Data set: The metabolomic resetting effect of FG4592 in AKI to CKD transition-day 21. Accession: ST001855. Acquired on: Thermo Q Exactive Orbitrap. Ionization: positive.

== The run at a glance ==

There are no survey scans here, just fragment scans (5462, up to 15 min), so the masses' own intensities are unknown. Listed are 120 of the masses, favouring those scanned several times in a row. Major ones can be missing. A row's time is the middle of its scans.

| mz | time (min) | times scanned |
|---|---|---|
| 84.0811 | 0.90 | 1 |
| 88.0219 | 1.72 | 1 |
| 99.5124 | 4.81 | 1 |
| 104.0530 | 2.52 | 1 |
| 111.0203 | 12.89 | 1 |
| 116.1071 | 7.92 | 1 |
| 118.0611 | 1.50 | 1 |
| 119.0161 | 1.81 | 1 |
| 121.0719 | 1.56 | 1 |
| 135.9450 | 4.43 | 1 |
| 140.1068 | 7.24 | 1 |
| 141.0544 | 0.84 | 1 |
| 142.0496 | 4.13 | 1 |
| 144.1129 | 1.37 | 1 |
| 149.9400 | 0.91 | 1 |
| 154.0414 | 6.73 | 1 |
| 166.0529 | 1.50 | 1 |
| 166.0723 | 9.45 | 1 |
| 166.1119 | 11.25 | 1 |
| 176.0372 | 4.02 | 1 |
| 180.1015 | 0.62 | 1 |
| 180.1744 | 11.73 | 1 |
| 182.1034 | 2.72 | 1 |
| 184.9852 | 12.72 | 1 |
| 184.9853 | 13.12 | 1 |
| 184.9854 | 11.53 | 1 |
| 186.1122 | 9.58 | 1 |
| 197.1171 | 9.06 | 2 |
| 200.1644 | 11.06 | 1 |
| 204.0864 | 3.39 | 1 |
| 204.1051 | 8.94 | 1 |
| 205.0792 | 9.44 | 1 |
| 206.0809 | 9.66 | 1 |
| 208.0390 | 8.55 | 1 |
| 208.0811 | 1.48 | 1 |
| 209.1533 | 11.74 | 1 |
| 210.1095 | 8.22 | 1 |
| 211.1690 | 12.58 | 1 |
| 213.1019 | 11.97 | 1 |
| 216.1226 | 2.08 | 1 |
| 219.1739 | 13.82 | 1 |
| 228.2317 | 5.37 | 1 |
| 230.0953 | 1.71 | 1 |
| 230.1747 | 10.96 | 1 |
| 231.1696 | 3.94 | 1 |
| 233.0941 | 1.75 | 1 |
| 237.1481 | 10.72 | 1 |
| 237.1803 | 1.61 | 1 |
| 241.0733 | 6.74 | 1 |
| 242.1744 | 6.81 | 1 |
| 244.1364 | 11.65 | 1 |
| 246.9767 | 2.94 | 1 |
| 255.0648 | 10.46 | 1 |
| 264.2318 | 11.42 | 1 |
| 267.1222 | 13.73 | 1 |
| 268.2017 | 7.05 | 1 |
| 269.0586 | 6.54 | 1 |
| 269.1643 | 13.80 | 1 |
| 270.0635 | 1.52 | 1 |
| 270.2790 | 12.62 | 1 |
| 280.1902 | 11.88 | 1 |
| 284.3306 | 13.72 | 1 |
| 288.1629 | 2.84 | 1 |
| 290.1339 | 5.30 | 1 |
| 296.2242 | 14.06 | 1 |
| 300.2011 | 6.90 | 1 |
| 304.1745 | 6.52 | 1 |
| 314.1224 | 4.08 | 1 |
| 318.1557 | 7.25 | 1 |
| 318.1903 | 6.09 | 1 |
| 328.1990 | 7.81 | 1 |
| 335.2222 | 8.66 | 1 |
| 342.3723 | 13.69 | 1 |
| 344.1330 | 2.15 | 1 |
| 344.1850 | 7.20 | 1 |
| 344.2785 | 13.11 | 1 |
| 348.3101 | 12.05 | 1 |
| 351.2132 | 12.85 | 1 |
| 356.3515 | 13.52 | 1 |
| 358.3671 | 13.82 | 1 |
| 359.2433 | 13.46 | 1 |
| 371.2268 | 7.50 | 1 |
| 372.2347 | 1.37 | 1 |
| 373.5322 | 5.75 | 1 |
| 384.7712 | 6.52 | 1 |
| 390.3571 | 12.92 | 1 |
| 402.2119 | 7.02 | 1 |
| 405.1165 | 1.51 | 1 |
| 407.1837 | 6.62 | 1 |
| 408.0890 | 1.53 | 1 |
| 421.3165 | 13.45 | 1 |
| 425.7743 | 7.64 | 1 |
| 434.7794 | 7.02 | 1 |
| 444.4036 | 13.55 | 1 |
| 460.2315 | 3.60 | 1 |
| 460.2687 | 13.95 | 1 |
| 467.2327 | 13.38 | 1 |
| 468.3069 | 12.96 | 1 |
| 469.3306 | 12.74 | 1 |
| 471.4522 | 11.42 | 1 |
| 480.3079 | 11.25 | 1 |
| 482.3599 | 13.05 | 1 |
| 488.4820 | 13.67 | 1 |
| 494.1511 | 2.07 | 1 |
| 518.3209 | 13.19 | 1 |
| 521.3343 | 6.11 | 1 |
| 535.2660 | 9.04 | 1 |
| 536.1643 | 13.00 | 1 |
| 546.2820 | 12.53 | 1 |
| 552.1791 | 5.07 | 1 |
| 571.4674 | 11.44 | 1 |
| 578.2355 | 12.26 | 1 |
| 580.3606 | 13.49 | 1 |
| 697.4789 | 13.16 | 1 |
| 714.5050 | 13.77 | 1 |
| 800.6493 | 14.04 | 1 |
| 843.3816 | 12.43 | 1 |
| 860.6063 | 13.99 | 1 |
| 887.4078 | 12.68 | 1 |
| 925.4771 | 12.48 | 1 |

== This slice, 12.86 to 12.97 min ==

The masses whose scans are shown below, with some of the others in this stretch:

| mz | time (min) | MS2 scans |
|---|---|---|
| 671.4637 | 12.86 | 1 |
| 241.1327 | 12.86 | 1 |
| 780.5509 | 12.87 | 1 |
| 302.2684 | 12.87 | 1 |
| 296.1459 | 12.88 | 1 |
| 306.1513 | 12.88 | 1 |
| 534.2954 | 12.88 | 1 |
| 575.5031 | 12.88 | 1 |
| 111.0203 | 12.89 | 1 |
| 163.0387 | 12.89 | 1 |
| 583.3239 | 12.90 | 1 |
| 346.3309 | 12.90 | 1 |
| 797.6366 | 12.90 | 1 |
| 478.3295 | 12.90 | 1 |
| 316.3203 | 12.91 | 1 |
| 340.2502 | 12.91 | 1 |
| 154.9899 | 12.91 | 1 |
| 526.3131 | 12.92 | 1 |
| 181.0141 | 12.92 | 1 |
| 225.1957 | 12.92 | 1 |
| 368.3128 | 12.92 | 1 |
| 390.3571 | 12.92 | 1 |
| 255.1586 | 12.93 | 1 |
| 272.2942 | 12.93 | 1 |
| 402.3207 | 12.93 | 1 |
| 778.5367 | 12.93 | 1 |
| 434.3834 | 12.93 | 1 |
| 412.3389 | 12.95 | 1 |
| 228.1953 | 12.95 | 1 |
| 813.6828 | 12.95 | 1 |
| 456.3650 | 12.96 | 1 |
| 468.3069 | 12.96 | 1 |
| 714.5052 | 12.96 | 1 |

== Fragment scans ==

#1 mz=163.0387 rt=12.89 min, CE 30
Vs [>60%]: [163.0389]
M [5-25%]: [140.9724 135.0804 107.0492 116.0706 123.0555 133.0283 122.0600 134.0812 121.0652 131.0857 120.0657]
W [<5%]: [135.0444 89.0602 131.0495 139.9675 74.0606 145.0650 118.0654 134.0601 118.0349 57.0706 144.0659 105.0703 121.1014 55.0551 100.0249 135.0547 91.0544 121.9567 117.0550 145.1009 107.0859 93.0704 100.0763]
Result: Ion formula probably C9H7O3+. A better scan would help confirm this. The spectrum may be mixed.

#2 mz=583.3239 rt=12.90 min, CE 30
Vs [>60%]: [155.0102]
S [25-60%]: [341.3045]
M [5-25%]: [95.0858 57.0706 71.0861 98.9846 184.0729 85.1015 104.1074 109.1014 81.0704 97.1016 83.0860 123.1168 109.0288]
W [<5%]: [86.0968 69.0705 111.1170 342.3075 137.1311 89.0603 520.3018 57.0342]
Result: Probably LPI 18:0, C27H53O12P, as [M+H-H2O]+.
Assigned peaks: m/z 57.0706 C4H9+ | m/z 71.0861 C5H11+ | m/z 81.0704 C6H9+ | m/z 83.0860 C6H11+ | m/z 85.1015 C6H13+ | m/z 95.0858 C7H11+ | m/z 97.1016 C7H13+ | m/z 98.9846 H4O4P+ | m/z 109.0288 C6H5O2+ | m/z 109.1014 C8H13+ | m/z 123.1168 C9H15+ | m/z 155.0102 C3H8O5P+ | m/z 341.3045 C21H41O3+

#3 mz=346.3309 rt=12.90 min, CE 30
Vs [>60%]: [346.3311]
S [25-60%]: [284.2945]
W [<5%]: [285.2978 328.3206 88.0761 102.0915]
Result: [M+H]+ of C20H43NO3; a weak lead is 2-[2-(2-hydroxyethoxy)ethyl-tetradecylamino]ethanol, CCCCCCCCCCCCCCN(CCO)CCOCCO or something close to it.
Assigned peaks: m/z 88.0761 C4H10NO+ | m/z 102.0915 C5H12NO+ | m/z 284.2945 C18H38NO+ (C2H6O2 lost) | m/z 328.3206 C20H42NO2+ (H2O lost) | m/z 346.3311 precursor

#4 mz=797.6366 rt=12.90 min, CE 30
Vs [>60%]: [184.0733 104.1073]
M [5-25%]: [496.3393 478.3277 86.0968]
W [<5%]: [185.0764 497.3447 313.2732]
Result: Fragments with one fitting formula: 104.1073 C5H14NO+, 86.0968 C5H12N+. Commonly read as 104.1073 (choline), though other structures fit.

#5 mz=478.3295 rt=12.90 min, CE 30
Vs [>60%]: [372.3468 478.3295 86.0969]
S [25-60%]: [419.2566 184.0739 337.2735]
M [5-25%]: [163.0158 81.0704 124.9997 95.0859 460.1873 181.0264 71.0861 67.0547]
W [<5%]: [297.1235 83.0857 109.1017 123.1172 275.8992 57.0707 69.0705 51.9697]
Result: Probably LPC 16:0, C24H50NO7P, as [M+H-H2O]+.
Assigned peaks: m/z 67.0547 C5H7+ | m/z 71.0861 C5H11+ | m/z 81.0704 C6H9+ | m/z 83.0857 C6H11+ | m/z 86.0969 C5H12N+ | m/z 95.0859 C7H11+ | m/z 109.1017 C8H13+ | m/z 124.9997 C2H6O4P+ | m/z 163.0158 C5H8O4P+ | m/z 181.0264 C5H10O5P+ | m/z 184.0739 C5H15NO4P+ | m/z 337.2735 C21H37O3+ | m/z 372.3468 C22H46NO3+ (C2H3O3P lost) | m/z 419.2566 C21H40O6P+ (C3H9N lost) | m/z 478.3295 precursor

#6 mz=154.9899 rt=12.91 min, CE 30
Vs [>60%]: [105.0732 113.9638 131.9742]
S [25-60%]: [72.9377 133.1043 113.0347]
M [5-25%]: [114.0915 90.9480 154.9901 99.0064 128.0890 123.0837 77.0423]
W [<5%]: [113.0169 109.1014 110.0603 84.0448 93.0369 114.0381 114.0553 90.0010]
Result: Not annotated.

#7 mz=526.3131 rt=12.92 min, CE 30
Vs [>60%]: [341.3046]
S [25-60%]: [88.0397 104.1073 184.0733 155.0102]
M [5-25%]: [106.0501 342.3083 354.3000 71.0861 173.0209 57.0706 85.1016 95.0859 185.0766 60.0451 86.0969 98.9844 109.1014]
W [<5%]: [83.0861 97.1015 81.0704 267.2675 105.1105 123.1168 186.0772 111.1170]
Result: A weak lead: LPS 18:0, C24H48NO9P, [M+H]+.
Assigned peaks: m/z 57.0706 C4H9+ | m/z 60.0451 C2H6NO+ | m/z 71.0861 C5H11+ | m/z 81.0704 C6H9+ | m/z 83.0861 C6H11+ | m/z 85.1016 C6H13+ | m/z 86.0969 C5H12N+ | m/z 88.0397 C3H6NO2+ | m/z 95.0859 C7H11+ | m/z 97.1015 C7H13+ | m/z 98.9844 H4O4P+ | m/z 104.1073 C5H14NO+ | m/z 106.0501 C3H8NO3+ | m/z 109.1014 C8H13+ | m/z 155.0102 C3H8O5P+ | m/z 173.0209 C3H10O6P+ | m/z 184.0733 C5H15NO4P+ | m/z 341.3046 C21H41O3+ (C3H8NO6P lost) | m/z 354.3000 C21H40NO3+ (C3H9O6P lost)

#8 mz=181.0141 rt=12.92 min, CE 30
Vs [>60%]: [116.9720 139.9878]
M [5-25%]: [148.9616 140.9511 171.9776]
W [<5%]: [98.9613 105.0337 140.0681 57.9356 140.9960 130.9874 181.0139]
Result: Likely inorganic or metal-containing ion.

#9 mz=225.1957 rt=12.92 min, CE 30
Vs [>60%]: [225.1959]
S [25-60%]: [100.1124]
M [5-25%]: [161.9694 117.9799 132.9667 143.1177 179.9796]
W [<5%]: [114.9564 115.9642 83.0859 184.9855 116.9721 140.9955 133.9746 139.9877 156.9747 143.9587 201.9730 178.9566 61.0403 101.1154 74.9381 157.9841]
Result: [M+H]+ of C13H24N2O; best candidate, uncertain: Dicyclohexylurea, O=C(NC1CCCCC1)NC1CCCCC1.

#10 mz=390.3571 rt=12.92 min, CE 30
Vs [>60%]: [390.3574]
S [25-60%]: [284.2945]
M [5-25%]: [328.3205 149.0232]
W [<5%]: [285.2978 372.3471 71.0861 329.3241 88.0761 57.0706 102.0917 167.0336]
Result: [M+H]+ of C22H47NO4; a weak lead is CCCCCCCCCCCCCCN(CCOCCO)CCOCCO or something close to it.
Assigned peaks: m/z 57.0706 C4H9+ | m/z 71.0861 C5H11+ | m/z 88.0761 C4H10NO+ | m/z 284.2945 C18H38NO+ (C4H10O3 lost) | m/z 328.3205 C20H42NO2+ (C2H6O2 lost) | m/z 372.3471 C22H46NO3+ (H2O lost) | m/z 390.3574 precursor

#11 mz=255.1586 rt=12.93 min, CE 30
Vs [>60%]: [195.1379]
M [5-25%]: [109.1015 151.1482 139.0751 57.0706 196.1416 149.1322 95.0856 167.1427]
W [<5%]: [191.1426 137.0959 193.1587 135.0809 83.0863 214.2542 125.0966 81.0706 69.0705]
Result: C14H23O4+; most likely C14H22O4 as [M+H]+. No structure assigned.
Assigned peaks: m/z 57.0706 C4H9+ (C10H14O4 lost) | m/z 95.0856 C7H11+ (C7H12O4 lost) | m/z 109.1015 C8H13+ (C6H10O4 lost) | m/z 137.0959 C9H13O+ (C5H10O3 lost) | m/z 139.0751 C8H11O2+ (C6H12O2 lost) | m/z 149.1322 C11H17+ (C3H6O4 lost) | m/z 151.1482 C11H19+ (C3H4O4 lost) | m/z 167.1427 C11H19O+ (C3H4O3 lost) | m/z 191.1426 C13H19O+ (CH2O2 + H2O lost) | m/z 193.1587 C13H21O+ (CH2O3 lost) | m/z 195.1379 C12H19O2+ (C2H4O2 lost)

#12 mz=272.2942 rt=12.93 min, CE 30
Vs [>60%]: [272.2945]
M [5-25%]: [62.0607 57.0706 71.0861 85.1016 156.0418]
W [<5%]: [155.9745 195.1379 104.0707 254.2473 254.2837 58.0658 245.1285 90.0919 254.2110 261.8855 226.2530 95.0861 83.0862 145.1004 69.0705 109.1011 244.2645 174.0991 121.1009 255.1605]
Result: C17H38NO+; most likely C17H37NO as [M+H]+. No structure assigned.
Assigned peaks: m/z 57.0706 C4H9+ | m/z 58.0658 C3H8N+ | m/z 62.0607 C2H8NO+ | m/z 71.0861 C5H11+ | m/z 85.1016 C6H13+ (C11H25NO lost) | m/z 90.0919 C4H12NO+ (C13H26 lost) | m/z 254.2837 C17H36N+ (H2O lost) | m/z 272.2945 precursor
Ranked candidates for C17H37NO [M+H]+: CCCCCCCCCCCCCC(C)NCCO (in silico), p=12% | 2-pentadecoxyethanamine, CCCCCCCCCCCCCCCOCCN, p=10% | not listed, p=78%

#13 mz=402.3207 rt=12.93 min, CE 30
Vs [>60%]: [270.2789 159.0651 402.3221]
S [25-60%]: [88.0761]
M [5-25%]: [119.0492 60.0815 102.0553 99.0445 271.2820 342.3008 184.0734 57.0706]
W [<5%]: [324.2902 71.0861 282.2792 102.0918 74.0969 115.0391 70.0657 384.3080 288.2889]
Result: Ion formula probably C22H44NO5+.
Assigned peaks: m/z 57.0706 C4H9+ | m/z 60.0815 C3H10N+ | m/z 71.0861 C5H11+ | m/z 88.0761 C4H10NO+ | m/z 99.0445 C5H7O2+ | m/z 102.0553 C4H8NO2+ | m/z 119.0492 C8H7O+ | m/z 159.0651 C7H11O4+ | m/z 270.2789 C17H36NO+ (C5H8O4 lost) | m/z 324.2902 C20H38NO2+ (C2H6O3 lost) | m/z 342.3008 C20H40NO3+ (C2H4O2 lost) | m/z 402.3221 precursor

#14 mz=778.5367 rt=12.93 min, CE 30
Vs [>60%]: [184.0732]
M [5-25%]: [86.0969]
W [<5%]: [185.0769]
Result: PC 36:6, C44H76NO8P, [M+H]+; phosphatidylcholine by its class-specific fragments.
Assigned peaks: m/z 86.0969 C5H12N+ | m/z 184.0732 C5H15NO4P+

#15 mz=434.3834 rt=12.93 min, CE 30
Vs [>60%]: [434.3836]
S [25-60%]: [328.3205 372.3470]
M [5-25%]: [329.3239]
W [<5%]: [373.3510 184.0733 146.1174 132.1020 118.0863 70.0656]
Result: Ion formula C24H52NO5+; adduct and structure open.
Assigned peaks: m/z 328.3205 C20H42NO2+ (C4H10O3 lost) | m/z 372.3470 C22H46NO3+ (C2H6O2 lost) | m/z 434.3836 precursor

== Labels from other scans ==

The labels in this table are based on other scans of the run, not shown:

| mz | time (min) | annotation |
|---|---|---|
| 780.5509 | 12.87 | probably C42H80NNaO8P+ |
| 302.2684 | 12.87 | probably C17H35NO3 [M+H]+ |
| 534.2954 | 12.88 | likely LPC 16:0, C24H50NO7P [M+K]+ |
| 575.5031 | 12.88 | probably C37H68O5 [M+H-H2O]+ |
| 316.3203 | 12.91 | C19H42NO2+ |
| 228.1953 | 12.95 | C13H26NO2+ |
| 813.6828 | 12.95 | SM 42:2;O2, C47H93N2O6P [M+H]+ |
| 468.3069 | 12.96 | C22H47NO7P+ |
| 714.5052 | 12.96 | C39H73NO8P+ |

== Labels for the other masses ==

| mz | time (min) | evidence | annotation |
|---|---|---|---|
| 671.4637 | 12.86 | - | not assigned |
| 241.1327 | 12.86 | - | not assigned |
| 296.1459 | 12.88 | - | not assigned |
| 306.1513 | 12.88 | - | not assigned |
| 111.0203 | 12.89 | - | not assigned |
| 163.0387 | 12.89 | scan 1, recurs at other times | tentatively C9H7O3+ (the spectrum may be mixed) (perhaps background, or a peak's tail) |
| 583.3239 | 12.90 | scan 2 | likely LPI 18:0, C27H53O12P [M+H-H2O]+ |
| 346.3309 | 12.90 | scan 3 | tentatively 2-[2-(2-hydroxyethoxy)ethyl-tetradecylamino]ethanol or an isomer, C20H43NO3 [M+H]+, usually a lab contaminant |
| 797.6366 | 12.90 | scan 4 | not assigned |
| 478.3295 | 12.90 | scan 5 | likely LPC 16:0, C24H50NO7P [M+H-H2O]+ |
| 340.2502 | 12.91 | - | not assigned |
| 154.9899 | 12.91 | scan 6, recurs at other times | not assigned (perhaps background, or a peak's tail) |
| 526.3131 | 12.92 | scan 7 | tentatively LPS 18:0, C24H48NO9P [M+H]+ |
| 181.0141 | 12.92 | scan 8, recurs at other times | probably an inorganic or metal-containing ion (perhaps background, or a peak's tail) |
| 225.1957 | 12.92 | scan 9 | tentatively Dicyclohexylurea, C13H24N2O [M+H]+, usually a lab contaminant |
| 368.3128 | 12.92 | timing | probably [M+Na]+ of the molecule that gives 346.3309 (C20H43NO3), usually a lab contaminant |
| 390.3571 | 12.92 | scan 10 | tentatively CCCCCCCCCCCCCCN(CCOCCO)CCOCCO or an isomer, C22H47NO4 [M+H]+, usually a lab contaminant |
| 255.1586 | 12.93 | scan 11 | probably C14H22O4 [M+H]+ |
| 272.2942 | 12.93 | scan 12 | probably C17H37NO [M+H]+ |
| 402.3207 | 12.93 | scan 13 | tentatively C22H44NO5+ |
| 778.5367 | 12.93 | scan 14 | PC 36:6, C44H76NO8P [M+H]+ |
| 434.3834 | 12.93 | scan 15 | C24H52NO5+ |
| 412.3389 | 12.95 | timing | probably [M+Na]+ of the molecule that gives 390.3571 (tentatively CCCCCCCCCCCCCCN(CCOCCO)CCOCCO or an isomer), usually a lab contaminant |
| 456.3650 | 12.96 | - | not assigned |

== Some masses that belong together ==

- At 12.90 min, 2 masses probably come from one molecule, tentatively 2-[2-(2-hydroxyethoxy)ethyl-tetradecylamino]ethanol or an isomer (C20H43NO3), usually a lab contaminant: 346.3309 [M+H]+ and 368.3128 [M+Na]+.
- At 12.92 min, 2 masses probably come from one molecule, tentatively CCCCCCCCCCCCCCN(CCOCCO)CCOCCO or an isomer (C22H47NO4), usually a lab contaminant: 390.3571 [M+H]+ and 412.3389 [M+Na]+.